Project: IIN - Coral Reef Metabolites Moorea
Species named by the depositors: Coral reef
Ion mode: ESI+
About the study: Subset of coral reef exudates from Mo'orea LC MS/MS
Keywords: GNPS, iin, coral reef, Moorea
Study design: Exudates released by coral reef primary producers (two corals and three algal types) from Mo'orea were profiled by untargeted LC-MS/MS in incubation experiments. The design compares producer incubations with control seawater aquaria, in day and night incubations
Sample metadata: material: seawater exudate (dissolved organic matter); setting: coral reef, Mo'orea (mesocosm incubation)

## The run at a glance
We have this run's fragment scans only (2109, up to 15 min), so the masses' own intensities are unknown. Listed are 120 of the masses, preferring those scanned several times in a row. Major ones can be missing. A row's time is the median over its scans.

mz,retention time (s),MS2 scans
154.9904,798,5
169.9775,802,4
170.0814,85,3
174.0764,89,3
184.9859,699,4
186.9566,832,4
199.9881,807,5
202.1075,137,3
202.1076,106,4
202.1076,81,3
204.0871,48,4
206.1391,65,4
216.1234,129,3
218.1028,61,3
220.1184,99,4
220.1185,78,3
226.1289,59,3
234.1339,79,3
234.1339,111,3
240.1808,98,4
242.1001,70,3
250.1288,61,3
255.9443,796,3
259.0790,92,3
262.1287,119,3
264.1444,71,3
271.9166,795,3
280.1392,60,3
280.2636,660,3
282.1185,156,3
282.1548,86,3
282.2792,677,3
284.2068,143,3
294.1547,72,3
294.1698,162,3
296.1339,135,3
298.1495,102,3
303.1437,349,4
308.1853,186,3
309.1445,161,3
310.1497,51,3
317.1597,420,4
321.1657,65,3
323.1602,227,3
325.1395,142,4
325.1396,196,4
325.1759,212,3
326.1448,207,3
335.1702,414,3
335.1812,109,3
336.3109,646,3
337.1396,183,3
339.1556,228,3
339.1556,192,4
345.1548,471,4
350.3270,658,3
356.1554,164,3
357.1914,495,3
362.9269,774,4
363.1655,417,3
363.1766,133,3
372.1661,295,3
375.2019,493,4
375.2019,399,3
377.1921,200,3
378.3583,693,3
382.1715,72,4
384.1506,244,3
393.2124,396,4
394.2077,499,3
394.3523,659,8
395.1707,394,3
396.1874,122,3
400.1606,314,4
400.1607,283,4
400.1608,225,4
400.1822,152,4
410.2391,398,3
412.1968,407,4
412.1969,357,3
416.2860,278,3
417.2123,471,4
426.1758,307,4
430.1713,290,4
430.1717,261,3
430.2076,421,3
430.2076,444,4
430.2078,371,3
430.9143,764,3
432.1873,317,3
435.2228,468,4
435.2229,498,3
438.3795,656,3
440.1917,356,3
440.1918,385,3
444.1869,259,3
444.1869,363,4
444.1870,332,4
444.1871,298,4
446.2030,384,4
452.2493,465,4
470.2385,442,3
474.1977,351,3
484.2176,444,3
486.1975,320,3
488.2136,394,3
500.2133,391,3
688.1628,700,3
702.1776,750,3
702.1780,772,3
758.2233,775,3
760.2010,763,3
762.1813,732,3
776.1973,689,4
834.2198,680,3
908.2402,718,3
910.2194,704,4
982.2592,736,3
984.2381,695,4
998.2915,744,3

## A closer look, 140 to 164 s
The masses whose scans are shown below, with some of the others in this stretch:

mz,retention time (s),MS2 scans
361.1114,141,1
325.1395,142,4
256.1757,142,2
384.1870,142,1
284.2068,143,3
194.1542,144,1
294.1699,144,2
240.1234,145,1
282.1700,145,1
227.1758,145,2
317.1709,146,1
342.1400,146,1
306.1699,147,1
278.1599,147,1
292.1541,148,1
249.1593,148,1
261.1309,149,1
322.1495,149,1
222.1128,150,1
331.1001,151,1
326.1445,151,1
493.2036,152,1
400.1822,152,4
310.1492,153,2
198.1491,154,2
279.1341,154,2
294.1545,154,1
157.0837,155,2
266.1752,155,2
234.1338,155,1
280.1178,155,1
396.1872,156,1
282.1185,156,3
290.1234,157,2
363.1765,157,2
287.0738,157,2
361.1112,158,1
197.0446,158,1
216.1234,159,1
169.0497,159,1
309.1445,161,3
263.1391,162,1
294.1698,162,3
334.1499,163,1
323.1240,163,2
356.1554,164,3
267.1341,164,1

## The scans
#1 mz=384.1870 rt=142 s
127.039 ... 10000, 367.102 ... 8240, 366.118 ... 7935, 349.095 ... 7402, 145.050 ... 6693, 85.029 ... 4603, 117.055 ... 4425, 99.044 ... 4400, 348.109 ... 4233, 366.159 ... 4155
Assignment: Fragments with one fitting formula: 145.050 C6H9O4+, 127.039 C6H7O3+, 117.055 C5H9O3+, 99.044 C5H7O2+, 85.029 C4H5O2+.

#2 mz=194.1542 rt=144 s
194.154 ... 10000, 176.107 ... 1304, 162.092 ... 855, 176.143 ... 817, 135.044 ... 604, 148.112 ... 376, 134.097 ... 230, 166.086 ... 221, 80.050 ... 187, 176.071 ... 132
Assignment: Ion C12H20NO+, likely [M+H]+ of C12H19NO; structure open.

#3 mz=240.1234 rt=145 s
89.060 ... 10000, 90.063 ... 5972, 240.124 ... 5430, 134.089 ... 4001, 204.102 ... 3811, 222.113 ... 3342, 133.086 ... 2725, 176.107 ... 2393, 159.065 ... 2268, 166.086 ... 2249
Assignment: Ion C12H18NO4+, likely [M+H]+ of C12H17NO4; structure open.
Assigned peaks: 89.060 = C4H9O2+ | 133.086 = C6H13O3+ | 159.065 = C7H11O4+ | 166.086 = C9H12NO2+ | 176.107 = C11H14NO+ | 204.102 = C12H14NO2+ | 222.113 = C12H16NO3+ | 240.124 = C12H18NO4+ precursor

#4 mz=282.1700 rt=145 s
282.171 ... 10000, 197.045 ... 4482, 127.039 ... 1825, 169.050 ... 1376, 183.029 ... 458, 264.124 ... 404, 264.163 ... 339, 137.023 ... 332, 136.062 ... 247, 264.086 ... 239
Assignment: Ion formula C15H24NO4+; adduct and structure open.

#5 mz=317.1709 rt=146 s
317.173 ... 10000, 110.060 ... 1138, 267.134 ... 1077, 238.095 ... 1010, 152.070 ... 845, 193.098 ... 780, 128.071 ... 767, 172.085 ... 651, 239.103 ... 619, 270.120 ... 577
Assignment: Ion C14H25N2O6+, likely [M+H]+ of C14H24N2O6; structure open.
Assigned peaks: 110.060 = C6H8NO+ | 128.071 = C6H10NO2+ | 152.070 = C8H10NO2+ | 238.095 = C11H14N2O4+• | 239.103 = C11H15N2O4+ | 267.134 = C13H19N2O4+ | 317.173 = C14H25N2O6+ precursor

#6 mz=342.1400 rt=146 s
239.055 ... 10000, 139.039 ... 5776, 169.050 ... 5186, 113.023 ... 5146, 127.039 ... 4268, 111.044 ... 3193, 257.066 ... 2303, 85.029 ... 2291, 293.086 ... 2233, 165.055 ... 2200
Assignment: Ion C12H24NO10+, likely [M+NH4]+ of C12H20O10; structure open.
Assigned peaks: 85.029 = C4H5O2+ | 111.044 = C6H7O2+ | 113.023 = C5H5O3+ | 127.039 = C6H7O3+ | 139.039 = C7H7O3+ | 165.055 = C9H9O3+ | 169.050 = C8H9O4+ | 239.055 = C11H11O6+ | 257.066 = C11H13O7+ | 293.086 = C11H17O9+

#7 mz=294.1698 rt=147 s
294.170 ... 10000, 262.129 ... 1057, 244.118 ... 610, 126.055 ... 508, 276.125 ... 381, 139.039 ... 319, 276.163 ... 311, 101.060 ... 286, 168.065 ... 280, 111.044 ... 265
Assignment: Ion formula probably C16H24NO4+. This scan alone may not settle the call.
Assigned peaks: 101.060 = C5H9O2+ | 111.044 = C6H7O2+ | 126.055 = C6H8NO2+ | 139.039 = C7H7O3+ | 168.065 = C8H10NO3+ | 294.170 = C16H24NO4+ precursor

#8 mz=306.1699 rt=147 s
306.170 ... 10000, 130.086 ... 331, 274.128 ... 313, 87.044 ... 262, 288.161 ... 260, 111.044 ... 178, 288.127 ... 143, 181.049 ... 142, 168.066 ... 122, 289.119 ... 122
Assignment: Ion formula probably C17H24NO4+. This scan alone may not settle the call.
Assigned peaks: 87.044 = C4H7O2+ | 111.044 = C6H7O2+ | 130.086 = C6H12NO2+ | 168.066 = C8H10NO3+ | 181.049 = C9H9O4+ | 306.170 = C17H24NO4+ precursor

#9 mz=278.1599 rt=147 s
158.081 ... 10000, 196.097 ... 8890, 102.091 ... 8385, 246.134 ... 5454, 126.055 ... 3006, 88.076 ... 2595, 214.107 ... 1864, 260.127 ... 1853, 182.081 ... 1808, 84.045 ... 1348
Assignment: Ion C12H24NO6+, likely [M+H]+ of C12H23NO6; structure open.
Assigned peaks: 84.045 = C4H6NO+ | 88.076 = C4H10NO+ | 102.091 = C5H12NO+ | 126.055 = C6H8NO2+ | 158.081 = C7H12NO3+ | 182.081 = C9H12NO3+ | 196.097 = C10H14NO3+ | 214.107 = C10H16NO4+ | 246.134 = C11H20NO5+

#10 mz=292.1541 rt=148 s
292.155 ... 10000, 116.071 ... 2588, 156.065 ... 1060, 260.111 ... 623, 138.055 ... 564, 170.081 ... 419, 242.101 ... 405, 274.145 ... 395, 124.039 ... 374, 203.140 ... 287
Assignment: Ion formula C16H22NO4+; adduct and structure open.
Assigned peaks: 116.071 = C5H10NO2+ | 124.039 = C6H6NO2+ | 138.055 = C7H8NO2+ | 156.065 = C7H10NO3+ | 170.081 = C8H12NO3+ | 292.155 = C16H22NO4+ precursor

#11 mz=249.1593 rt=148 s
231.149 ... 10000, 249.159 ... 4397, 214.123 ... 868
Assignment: Ion C14H21N2O2+, likely [M+H]+ of C14H20N2O2; structure open.
Assigned peaks: 214.123 = C14H16NO+ | 231.149 = C14H19N2O+ | 249.159 = C14H21N2O2+ precursor

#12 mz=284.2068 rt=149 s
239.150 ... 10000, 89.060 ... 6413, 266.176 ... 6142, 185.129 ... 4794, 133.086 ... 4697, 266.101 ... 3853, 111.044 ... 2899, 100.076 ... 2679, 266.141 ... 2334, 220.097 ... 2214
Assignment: Ion formula C12H30NO6+; adduct and structure open. This scan alone may not settle the call.

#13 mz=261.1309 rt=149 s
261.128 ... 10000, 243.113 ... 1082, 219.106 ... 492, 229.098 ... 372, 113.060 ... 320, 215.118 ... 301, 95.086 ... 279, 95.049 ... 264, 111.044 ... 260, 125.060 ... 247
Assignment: Fragments with one fitting formula: 95.086 C7H11+, 95.049 C6H7O+.

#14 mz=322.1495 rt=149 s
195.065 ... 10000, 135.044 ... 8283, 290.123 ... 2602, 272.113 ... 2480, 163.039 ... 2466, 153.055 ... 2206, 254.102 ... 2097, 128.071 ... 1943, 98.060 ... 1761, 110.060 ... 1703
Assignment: Ion C13H24NO8+, likely [M+H]+ of C13H23NO8; structure open. Likely class: Organooxygen compounds.
Assigned peaks: 98.060 = C5H8NO+ | 110.060 = C6H8NO+ | 128.071 = C6H10NO2+ | 135.044 = C8H7O2+ | 153.055 = C8H9O3+ | 163.039 = C9H7O3+ | 195.065 = C10H11O4+ | 254.102 = C12H16NO5+ | 272.113 = C12H18NO6+ | 290.123 = C12H20NO7+

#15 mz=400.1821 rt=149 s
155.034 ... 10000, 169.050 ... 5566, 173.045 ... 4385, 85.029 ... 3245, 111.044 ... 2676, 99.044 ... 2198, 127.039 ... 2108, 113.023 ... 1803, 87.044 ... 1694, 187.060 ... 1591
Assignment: Ion C15H30NO11+, likely [M+NH4]+ of C15H26O11; structure open. Likely class: Organooxygen compounds.
Assigned peaks: 85.029 = C4H5O2+ | 87.044 = C4H7O2+ | 99.044 = C5H7O2+ | 111.044 = C6H7O2+ | 113.023 = C5H5O3+ | 127.039 = C6H7O3+ | 155.034 = C7H7O4+ | 169.050 = C8H9O4+ | 173.045 = C7H9O5+ | 187.060 = C8H11O5+

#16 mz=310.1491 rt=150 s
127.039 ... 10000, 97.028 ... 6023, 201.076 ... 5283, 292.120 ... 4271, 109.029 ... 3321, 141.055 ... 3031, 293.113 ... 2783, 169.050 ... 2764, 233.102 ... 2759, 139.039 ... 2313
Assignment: Ion C12H24NO8+, likely [M+NH4]+ of C12H20O8; structure open. This scan alone may not settle the call.
Assigned peaks: 97.028 = C5H5O2+ | 109.029 = C6H5O2+ | 127.039 = C6H7O3+ | 139.039 = C7H7O3+ | 141.055 = C7H9O3+ | 169.050 = C8H9O4+ | 201.076 = C9H13O5+ | 233.102 = C10H17O6+

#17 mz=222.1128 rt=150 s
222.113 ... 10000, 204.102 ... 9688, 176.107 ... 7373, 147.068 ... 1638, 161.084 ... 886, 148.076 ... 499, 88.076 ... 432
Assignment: Ion C12H16NO3+, likely [M+H]+ of C12H15NO3; structure open.
Assigned peaks: 88.076 = C4H10NO+ | 147.068 = C9H9NO+• | 148.076 = C9H10NO+ | 176.107 = C11H14NO+ | 204.102 = C12H14NO2+ | 222.113 = C12H16NO3+ precursor

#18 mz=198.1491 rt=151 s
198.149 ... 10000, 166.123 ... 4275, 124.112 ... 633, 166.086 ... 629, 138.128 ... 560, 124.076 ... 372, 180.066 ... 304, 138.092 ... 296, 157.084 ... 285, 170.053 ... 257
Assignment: Ion formula C11H20NO2+; adduct and structure open.
Assigned peaks: 124.076 = C7H10NO+ | 124.112 = C8H14N+ | 138.092 = C8H12NO+ | 138.128 = C9H16N+ | 166.123 = C10H16NO+ | 198.149 = C11H20NO2+ precursor

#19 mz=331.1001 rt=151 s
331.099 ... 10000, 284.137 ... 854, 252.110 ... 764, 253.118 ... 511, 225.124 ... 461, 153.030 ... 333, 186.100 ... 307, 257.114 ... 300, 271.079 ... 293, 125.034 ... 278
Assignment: Ion formula C12H20NaO9+; adduct and structure open. This ion alone may not settle the call.

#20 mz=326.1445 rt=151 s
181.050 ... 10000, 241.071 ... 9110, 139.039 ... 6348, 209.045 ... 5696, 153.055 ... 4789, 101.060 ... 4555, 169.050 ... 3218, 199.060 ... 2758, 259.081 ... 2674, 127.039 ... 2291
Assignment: Ion C12H24NO9+, likely [M+NH4]+ of C12H20O9; structure open.
Assigned peaks: 101.060 = C5H9O2+ | 127.039 = C6H7O3+ | 139.039 = C7H7O3+ | 153.055 = C8H9O3+ | 169.050 = C8H9O4+ | 181.050 = C9H9O4+ | 199.060 = C9H11O5+ | 209.045 = C10H9O5+ | 241.071 = C11H13O6+ | 259.081 = C11H15O7+

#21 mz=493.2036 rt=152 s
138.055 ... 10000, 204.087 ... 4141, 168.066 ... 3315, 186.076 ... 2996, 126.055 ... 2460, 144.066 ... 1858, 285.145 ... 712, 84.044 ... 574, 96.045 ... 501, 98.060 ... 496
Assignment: Ion C20H33N2O12+, likely [M+H]+ of C20H32N2O12; structure open. Likely class: Organooxygen compounds.
Assigned peaks: 84.044 = C4H6NO+ | 96.045 = C5H6NO+ | 98.060 = C5H8NO+ | 126.055 = C6H8NO2+ | 138.055 = C7H8NO2+ | 144.066 = C6H10NO3+ | 168.066 = C8H10NO3+ | 186.076 = C8H12NO4+ | 204.087 = C8H14NO5+ | 285.145 = C13H21N2O5+

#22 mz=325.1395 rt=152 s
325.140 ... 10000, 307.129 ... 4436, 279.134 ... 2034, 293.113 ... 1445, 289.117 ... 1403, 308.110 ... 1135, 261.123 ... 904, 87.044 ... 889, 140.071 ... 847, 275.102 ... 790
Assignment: Ion formula C15H21N2O6+; adduct and structure open.
Assigned peaks: 87.044 = C4H7O2+ | 140.071 = C7H10NO2+ | 275.102 = C14H15N2O4+ | 279.134 = C14H19N2O4+ | 289.117 = C15H17N2O4+ | 293.113 = C14H17N2O5+ | 307.129 = C15H19N2O5+ | 325.140 = C15H21N2O6+ precursor

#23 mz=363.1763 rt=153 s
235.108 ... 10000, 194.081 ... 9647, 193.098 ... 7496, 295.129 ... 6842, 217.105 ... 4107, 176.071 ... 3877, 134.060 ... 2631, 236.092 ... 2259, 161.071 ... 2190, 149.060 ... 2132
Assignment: Ion C15H27N2O8+, likely [M+H]+ of C15H26N2O8; structure open.
Ranked candidates for C15H26N2O8 [M+H]+: COC(=O)C1(OC)CC(O)C(NC(C)=O)C(C(NC(C)=O)C(C)O)O1 (in silico) (13%) | other (87%)
Assigned peaks: 134.060 = C8H8NO+ | 149.060 = C9H9O2+ | 161.071 = C9H9N2O+ | 176.071 = C10H10NO2+ | 193.098 = C10H13N2O2+ | 194.081 = C10H12NO3+ | 235.108 = C12H15N2O3+ | 236.092 = C12H14NO4+ | 295.129 = C14H19N2O5+

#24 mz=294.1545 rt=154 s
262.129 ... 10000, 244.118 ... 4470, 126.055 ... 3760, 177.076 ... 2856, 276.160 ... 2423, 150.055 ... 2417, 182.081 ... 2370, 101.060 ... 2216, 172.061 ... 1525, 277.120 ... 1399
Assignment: Ion C12H24NO7+, likely [M+H]+ of C12H23NO7; structure open. Likely class: Organooxygen compounds.
Assigned peaks: 101.060 = C5H9O2+ | 126.055 = C6H8NO2+ | 150.055 = C8H8NO2+ | 177.076 = C7H13O5+ | 182.081 = C9H12NO3+ | 244.118 = C11H18NO5+ | 262.129 = C11H20NO6+

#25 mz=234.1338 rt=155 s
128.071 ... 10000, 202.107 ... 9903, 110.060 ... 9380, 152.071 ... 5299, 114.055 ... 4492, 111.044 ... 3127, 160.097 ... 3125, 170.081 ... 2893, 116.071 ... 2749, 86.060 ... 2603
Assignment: Ion formula C10H20NO5+; adduct and structure open. Likely class: Organooxygen compounds.
Assigned peaks: 86.060 = C4H8NO+ | 110.060 = C6H8NO+ | 111.044 = C6H7O2+ | 114.055 = C5H8NO2+ | 116.071 = C5H10NO2+ | 128.071 = C6H10NO2+ | 152.071 = C8H10NO2+ | 160.097 = C7H14NO3+ | 170.081 = C8H12NO3+ | 202.107 = C9H16NO4+

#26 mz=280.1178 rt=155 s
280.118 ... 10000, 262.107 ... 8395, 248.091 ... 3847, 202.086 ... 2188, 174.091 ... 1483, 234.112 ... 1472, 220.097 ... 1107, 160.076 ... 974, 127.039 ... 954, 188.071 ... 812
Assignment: Ion formula C14H18NO5+; adduct and structure open.
Assigned peaks: 127.039 = C6H7O3+ | 160.076 = C10H10NO+ | 174.091 = C11H12NO+ | 188.071 = C11H10NO2+ | 202.086 = C12H12NO2+ | 220.097 = C12H14NO3+ | 234.112 = C13H16NO3+ | 248.091 = C13H14NO4+ | 262.107 = C14H16NO4+ | 280.118 = C14H18NO5+ precursor

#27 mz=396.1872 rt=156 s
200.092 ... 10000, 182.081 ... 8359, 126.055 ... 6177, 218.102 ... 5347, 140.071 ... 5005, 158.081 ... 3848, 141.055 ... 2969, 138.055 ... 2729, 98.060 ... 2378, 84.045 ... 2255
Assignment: Ion C16H30NO10+, likely [M+H]+ of C16H29NO10; structure open. Likely class: Organooxygen compounds.
Assigned peaks: 84.045 = C4H6NO+ | 98.060 = C5H8NO+ | 126.055 = C6H8NO2+ | 138.055 = C7H8NO2+ | 140.071 = C7H10NO2+ | 141.055 = C7H9O3+ | 158.081 = C7H12NO3+ | 182.081 = C9H12NO3+ | 200.092 = C9H14NO4+ | 218.102 = C9H16NO5+

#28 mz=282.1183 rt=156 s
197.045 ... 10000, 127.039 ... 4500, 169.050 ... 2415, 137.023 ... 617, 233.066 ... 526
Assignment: Ion C10H20NO8+, likely [M+NH4]+ of C10H16O8; structure open.
Assigned peaks: 127.039 = C6H7O3+ | 137.023 = C7H5O3+ | 169.050 = C8H9O4+ | 197.045 = C9H9O5+ | 233.066 = C9H13O7+

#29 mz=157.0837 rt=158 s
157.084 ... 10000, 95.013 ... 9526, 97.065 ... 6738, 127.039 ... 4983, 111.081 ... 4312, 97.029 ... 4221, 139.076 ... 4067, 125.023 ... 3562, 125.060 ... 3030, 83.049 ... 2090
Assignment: Ion formula probably C6H14NaO3+. This ion alone may not settle the call.

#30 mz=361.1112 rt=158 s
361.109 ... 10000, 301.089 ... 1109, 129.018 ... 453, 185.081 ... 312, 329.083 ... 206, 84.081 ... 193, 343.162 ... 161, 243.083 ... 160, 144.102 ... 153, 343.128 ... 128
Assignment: Losses from the precursor: C2H4O2 to 301.089. Fragments with one fitting formula: 144.102 C7H14NO2+, 84.081 C5H10N+.

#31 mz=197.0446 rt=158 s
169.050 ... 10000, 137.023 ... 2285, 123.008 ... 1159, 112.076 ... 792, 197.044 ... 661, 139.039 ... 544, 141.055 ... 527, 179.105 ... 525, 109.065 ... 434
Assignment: Ion formula C9H9O5+; adduct and structure open.
Assigned peaks: 109.065 = C7H9O+ | 137.023 = C7H5O3+ | 139.039 = C7H7O3+ | 141.055 = C7H9O3+ | 169.050 = C8H9O4+ | 197.044 = C9H9O5+ precursor

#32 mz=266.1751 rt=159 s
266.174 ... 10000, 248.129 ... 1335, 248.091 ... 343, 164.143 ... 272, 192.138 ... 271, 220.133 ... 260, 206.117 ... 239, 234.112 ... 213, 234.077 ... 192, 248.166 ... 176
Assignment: Ion formula probably C15H24NO3+.

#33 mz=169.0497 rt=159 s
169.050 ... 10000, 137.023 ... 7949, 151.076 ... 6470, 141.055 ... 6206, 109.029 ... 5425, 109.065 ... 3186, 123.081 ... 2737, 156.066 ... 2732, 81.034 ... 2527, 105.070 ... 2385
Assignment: Ion formula C8H9O4+; adduct and structure open.
Assigned peaks: 81.034 = C5H5O+ | 109.029 = C6H5O2+ | 137.023 = C7H5O3+ | 141.055 = C7H9O3+ | 169.050 = C8H9O4+ precursor

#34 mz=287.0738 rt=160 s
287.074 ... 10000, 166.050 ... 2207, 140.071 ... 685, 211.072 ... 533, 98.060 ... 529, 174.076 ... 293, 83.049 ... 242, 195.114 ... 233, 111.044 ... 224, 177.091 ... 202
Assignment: Elutes with scan 28, and together they fit one molecule, C10H16O8, as [M+NH4]+ there and [M+Na]+ here. That would make the ion C10H16NaO8+.

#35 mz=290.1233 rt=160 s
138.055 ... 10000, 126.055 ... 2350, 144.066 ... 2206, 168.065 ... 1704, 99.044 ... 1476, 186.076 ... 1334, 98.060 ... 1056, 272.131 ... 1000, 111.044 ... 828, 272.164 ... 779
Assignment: Ion formula C12H20NO7+; adduct and structure open. Likely class: Organooxygen compounds.
Ranked candidates for C12H19NO7 [M+H]+: C=C(C)C(=O)OC1OC(CO)C(O)C(O)C1NC(C)=O (13%) | CC(=O)N(C(=O)C1CC1)C1C(O)OC(CO)C(O)C1O (in silico) (4%) | C=C(C)C(=O)OCC1OC(O)C(NC(C)=O)C(O)C1O (3%) | other (80%)
Assigned peaks: 98.060 = C5H8NO+ | 99.044 = C5H7O2+ | 111.044 = C6H7O2+ | 126.055 = C6H8NO2+ | 138.055 = C7H8NO2+ | 144.066 = C6H10NO3+ | 168.065 = C8H10NO3+ | 186.076 = C8H12NO4+

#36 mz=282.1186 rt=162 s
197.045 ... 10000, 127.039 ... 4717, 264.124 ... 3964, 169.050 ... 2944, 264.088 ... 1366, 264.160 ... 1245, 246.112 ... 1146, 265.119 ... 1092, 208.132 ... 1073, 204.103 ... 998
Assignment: Ion C10H20NO8+, likely [M+NH4]+ of C10H16O8; structure open.
Assigned peaks: 127.039 = C6H7O3+ | 169.050 = C8H9O4+ | 197.045 = C9H9O5+

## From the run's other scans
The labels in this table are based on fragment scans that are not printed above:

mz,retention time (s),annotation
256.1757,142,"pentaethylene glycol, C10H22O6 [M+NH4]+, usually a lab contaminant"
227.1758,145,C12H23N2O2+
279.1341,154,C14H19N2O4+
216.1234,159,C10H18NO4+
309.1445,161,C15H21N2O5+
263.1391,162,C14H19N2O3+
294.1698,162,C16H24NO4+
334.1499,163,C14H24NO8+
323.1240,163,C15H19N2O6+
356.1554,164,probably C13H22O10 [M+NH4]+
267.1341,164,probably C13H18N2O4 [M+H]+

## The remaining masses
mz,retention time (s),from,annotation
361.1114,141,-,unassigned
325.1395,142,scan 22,C15H21N2O6+
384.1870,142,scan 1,unassigned
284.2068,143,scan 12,"probably C12H30NO6+, in a PEG-type series, so probably a contaminant"
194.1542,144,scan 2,probably C12H19NO [M+H]+
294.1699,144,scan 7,tentatively C16H24NO4+
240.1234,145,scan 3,probably C12H17NO4 [M+H]+
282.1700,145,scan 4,probably C15H24NO4+
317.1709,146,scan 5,probably C14H24N2O6 [M+H]+
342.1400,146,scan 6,probably C12H20O10 [M+NH4]+
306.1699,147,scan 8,tentatively C17H24NO4+
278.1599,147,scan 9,probably C12H23NO6 [M+H]+
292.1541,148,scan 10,C16H22NO4+
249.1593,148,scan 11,probably C14H20N2O2 [M+H]+
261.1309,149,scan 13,unassigned
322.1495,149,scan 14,probably C13H23NO8 [M+H]+
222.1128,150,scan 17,probably C12H15NO3 [M+H]+
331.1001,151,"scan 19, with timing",probably [M+Na]+ of the molecule that gives 326.1445 (C12H20O9)
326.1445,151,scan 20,probably C12H20O9 [M+NH4]+
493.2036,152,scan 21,probably C20H32N2O12 [M+H]+
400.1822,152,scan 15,probably C15H26O11 [M+NH4]+
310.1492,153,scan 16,probably C12H20O8 [M+NH4]+
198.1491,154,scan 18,C11H20NO2+
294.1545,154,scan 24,probably C12H23NO7 [M+H]+
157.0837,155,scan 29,tentatively C6H14NaO3+
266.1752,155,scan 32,tentatively C15H24NO3+
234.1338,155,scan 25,C10H20NO5+
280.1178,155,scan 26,C14H18NO5+
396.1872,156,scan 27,probably C16H29NO10 [M+H]+
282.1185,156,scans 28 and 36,probably C10H16O8 [M+NH4]+
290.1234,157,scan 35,C12H20NO7+
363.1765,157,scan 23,probably C15H26N2O8 [M+H]+
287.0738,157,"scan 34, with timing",probably [M+Na]+ of the molecule that gives 282.1185 (C10H16O8)
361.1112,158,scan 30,unassigned
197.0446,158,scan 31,C9H9O5+
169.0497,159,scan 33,C8H9O4+

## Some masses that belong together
- At 151 s, 2 masses probably come from one molecule, C12H20O9: 326.1445 [M+NH4]+ and 331.1001 [M+Na]+.
- At 156 s, 2 masses probably come from one molecule, C10H16O8: 282.1185 [M+NH4]+ and 287.0738 [M+Na]+.